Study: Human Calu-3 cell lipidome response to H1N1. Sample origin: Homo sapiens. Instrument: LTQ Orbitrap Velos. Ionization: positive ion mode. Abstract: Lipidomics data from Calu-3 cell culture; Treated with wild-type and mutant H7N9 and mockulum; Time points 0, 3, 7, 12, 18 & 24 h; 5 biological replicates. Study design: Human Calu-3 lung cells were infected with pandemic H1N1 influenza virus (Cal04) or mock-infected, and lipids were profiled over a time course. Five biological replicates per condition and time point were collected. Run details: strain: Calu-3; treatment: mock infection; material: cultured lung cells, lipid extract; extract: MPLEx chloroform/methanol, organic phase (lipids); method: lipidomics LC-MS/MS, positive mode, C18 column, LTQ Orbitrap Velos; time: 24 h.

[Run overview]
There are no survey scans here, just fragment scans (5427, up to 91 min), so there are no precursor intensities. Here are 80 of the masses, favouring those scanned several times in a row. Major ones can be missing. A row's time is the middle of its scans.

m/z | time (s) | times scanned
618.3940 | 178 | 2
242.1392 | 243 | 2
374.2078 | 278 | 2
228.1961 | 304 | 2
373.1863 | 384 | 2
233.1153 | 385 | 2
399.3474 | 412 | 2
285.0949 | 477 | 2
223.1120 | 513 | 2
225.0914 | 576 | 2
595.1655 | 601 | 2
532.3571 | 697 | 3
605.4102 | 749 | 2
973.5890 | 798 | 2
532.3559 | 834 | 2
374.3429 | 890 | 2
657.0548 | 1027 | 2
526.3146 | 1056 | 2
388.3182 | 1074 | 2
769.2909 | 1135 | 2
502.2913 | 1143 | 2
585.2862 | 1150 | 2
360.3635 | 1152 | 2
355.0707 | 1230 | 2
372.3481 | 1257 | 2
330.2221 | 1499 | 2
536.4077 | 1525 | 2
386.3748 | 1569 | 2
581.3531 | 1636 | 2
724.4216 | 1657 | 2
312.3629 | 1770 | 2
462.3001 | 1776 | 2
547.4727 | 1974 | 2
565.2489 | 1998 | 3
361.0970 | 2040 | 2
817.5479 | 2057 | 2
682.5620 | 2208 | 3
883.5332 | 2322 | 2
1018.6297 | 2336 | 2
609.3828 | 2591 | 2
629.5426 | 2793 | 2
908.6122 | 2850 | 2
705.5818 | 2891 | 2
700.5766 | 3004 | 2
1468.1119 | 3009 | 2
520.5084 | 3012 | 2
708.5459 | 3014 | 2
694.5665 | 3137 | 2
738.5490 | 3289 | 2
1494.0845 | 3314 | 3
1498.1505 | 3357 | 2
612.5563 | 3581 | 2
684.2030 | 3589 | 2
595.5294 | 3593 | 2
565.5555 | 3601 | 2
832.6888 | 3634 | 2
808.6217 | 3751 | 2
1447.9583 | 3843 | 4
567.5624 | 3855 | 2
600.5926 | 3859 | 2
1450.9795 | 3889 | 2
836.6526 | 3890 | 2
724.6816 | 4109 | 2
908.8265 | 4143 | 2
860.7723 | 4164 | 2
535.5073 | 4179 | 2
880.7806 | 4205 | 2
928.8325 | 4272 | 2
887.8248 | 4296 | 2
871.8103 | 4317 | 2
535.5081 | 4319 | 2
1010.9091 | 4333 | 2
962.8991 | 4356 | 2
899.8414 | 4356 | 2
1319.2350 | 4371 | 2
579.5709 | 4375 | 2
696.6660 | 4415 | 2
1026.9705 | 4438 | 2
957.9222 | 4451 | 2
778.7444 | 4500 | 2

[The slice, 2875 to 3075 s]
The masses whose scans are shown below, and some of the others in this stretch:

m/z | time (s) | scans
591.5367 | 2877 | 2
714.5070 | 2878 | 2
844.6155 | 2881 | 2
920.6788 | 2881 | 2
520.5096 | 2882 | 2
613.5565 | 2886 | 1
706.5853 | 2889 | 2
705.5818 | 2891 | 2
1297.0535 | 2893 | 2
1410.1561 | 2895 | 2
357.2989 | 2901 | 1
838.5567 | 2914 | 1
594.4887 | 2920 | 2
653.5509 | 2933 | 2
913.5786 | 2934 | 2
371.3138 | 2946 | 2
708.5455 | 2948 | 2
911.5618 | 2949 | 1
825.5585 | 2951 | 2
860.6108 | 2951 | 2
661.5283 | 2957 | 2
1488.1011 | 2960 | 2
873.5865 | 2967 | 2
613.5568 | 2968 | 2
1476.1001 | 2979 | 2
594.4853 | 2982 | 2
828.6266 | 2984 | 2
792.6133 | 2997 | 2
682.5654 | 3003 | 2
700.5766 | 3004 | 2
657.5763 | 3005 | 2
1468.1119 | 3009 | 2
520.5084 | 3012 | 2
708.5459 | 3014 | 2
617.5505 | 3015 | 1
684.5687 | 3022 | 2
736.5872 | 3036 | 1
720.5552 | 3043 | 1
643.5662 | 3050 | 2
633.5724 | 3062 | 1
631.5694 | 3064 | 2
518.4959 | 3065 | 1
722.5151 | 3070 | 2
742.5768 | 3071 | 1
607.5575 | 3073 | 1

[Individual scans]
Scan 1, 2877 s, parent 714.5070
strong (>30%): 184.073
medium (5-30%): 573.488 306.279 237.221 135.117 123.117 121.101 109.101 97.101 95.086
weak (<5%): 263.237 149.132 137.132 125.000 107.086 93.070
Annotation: Ion formula C39H73NO8P+; adduct and structure open.
Peaks: 93.070 = C7H9+ | 95.086 = C7H11+ | 97.101 = C7H13+ | 107.086 = C8H11+ | 109.101 = C8H13+ | 121.101 = C9H13+ | 123.117 = C9H15+ | 125.000 = C2H6O4P+ | 135.117 = C10H15+ | 137.132 = C10H17+ | 149.132 = C11H17+ | 184.073 = C5H15NO4P+ | 237.221 = C16H29O+ | 263.237 = C18H31O+ | 306.279 = C20H36NO+ | 573.488 = C37H65O4+

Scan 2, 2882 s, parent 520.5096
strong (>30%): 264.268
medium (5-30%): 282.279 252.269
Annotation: Ion formula C34H66NO2+; adduct and structure open.
Peaks: 252.269 = C17H34N+ | 264.268 = C18H34N+ | 282.279 = C18H36NO+

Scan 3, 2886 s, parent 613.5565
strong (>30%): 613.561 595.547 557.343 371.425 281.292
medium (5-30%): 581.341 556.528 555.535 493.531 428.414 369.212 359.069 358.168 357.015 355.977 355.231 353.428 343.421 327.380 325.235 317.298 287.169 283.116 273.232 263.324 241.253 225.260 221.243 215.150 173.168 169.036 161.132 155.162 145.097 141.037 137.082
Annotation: Mass differences fit H2O to 595.547. Low-mass fragments fit 161.132 C12H17+, 145.097 C6H13N2O2+.

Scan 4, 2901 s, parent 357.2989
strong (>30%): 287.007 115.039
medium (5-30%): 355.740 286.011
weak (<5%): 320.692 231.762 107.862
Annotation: Tentative composition C21H41O4+.
Peaks: 115.039 = C5H7O3+

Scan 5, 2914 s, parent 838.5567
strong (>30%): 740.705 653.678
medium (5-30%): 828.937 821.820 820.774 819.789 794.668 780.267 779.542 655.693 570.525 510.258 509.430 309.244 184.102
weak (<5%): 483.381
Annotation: Tentative composition C46H79NO10P+. The selected precursor is its M+2 isotope peak.

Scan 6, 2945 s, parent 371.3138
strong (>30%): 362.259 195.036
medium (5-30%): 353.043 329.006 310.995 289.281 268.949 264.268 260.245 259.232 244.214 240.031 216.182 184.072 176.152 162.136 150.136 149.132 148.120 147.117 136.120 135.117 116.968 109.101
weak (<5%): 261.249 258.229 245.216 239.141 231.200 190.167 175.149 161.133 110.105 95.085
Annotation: Low-mass fragments fit 149.132 C11H17+, 147.117 C11H15+, 135.117 C10H15+, 109.101 C8H13+.

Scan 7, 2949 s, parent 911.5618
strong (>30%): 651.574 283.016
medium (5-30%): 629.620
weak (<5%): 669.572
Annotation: A weak lead: PI 38:3, C47H85O13P, [M+Na]+.
Peaks: 629.620 = C41H82NaO2+ | 651.574 = C44H75O3+

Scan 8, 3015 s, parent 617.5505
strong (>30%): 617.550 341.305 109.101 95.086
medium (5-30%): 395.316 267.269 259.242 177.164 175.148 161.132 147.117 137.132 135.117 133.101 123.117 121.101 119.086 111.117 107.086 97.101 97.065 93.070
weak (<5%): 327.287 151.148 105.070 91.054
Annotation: Tentative composition C40H73O4+.
Peaks: 91.054 = C7H7+ | 93.070 = C7H9+ | 95.086 = C7H11+ | 97.065 = C6H9O+ | 97.101 = C7H13+ | 105.070 = C8H9+ | 107.086 = C8H11+ | 109.101 = C8H13+ | 111.117 = C8H15+ | 119.086 = C9H11+ | 121.101 = C9H13+ | 123.117 = C9H15+ | 133.101 = C10H13+ | 135.117 = C10H15+ | 137.132 = C10H17+ | 147.117 = C11H15+ | 151.148 = C11H19+ | 161.132 = C12H17+ | 175.148 = C13H19+ | 177.164 = C13H21+ | 259.242 = C19H31+ | 267.269 = C18H35O+ | 341.305 = C21H41O3+ | 395.316 = C24H43O4+ | 617.550 = C40H73O4+ (precursor)

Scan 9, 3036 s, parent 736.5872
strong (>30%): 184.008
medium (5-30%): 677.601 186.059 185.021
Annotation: Tentative composition C40H83NO8P+. A better scan would help confirm this.

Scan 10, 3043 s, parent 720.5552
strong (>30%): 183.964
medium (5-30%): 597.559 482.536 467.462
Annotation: Tentative composition C39H79NO8P+.
Peaks: 183.964 = C2H3NO7P+

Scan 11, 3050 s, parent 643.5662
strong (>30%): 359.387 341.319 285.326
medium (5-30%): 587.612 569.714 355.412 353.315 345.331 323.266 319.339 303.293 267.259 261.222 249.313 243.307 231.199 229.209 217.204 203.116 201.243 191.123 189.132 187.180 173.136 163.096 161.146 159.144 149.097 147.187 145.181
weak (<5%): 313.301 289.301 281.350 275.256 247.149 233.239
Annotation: Tentative composition C42H75O4+. A better scan would help confirm this.

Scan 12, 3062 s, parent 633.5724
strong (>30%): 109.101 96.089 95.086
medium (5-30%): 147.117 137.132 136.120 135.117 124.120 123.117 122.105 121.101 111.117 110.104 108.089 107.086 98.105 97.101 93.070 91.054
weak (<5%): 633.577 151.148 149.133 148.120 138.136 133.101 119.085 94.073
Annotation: Tentative composition C41H75O4+. The selected precursor is its M+2 isotope peak.

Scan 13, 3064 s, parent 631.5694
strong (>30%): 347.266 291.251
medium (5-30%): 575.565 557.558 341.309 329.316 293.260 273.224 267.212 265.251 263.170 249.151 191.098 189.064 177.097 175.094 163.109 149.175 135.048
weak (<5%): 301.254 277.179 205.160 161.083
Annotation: Tentative composition C41H75O4+. A better scan would help confirm this.

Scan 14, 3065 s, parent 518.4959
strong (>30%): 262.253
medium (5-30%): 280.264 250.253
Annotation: C34H64NO2+; most likely C34H65NO3 as [M+H-H2O]+. No structure assigned.
Peaks: 250.253 = C17H32N+ | 262.253 = C18H32N+ | 280.264 = C18H34NO+

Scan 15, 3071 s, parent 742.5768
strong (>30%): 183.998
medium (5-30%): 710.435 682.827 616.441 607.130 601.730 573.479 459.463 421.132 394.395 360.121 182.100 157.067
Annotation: Tentative composition C42H81NO7P+. A better scan would help confirm this.

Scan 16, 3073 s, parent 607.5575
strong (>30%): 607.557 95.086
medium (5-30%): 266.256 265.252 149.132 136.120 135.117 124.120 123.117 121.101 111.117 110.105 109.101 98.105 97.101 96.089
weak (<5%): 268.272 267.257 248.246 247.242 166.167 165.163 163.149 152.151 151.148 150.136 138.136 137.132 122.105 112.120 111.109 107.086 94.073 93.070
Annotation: Low-mass fragments fit 165.163 C12H21+, 163.149 C12H19+, 151.148 C11H19+, 149.132 C11H17+, 137.132 C10H17+, 135.117 C10H15+, 123.117 C9H15+, 121.101 C9H13+, 111.117 C8H15+, 109.101 C8H13+, 107.086 C8H11+, 97.101 C7H13+, 95.086 C7H11+, 93.070 C7H9+.

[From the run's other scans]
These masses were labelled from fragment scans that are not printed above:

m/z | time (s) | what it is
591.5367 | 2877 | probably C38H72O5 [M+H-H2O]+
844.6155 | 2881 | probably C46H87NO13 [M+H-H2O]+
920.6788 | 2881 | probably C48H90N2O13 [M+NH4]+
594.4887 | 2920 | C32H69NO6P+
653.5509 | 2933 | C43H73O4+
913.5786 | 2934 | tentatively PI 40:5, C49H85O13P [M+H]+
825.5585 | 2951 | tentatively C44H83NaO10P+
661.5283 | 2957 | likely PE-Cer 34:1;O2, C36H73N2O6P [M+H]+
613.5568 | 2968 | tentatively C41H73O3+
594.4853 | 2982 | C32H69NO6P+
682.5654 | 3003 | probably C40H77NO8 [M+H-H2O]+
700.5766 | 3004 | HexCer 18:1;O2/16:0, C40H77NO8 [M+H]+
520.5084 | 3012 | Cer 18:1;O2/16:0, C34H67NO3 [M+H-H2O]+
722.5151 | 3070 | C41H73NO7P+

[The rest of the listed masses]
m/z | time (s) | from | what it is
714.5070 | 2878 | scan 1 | C39H73NO8P+
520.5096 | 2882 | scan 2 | C34H66NO2+
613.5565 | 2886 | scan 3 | no label
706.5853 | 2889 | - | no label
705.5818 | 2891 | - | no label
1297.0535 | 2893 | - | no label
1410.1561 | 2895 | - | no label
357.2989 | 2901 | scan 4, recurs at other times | tentatively C21H41O4+ (perhaps background, or a peak's tail)
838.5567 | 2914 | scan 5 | perhaps an isotope peak of C46H79NO10P+
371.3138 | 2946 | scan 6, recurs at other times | no label (perhaps background, or a peak's tail)
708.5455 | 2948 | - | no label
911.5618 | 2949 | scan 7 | tentatively PI 38:3, C47H85O13P [M+Na]+
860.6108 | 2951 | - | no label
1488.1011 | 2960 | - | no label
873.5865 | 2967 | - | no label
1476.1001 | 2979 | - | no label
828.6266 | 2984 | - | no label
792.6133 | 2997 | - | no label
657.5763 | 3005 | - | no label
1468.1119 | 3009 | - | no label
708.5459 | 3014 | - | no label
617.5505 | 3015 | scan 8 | tentatively C40H73O4+
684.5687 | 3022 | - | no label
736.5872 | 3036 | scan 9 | tentatively C40H83NO8P+
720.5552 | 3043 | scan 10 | tentatively C39H79NO8P+
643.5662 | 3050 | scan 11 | tentatively C42H75O4+
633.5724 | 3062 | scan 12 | perhaps an isotope peak of C41H75O4+
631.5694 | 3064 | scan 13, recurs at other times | tentatively C41H75O4+ (perhaps background, or a peak's tail)
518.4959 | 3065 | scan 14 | probably C34H65NO3 [M+H-H2O]+
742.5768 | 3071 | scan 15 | tentatively C42H81NO7P+
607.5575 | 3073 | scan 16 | no label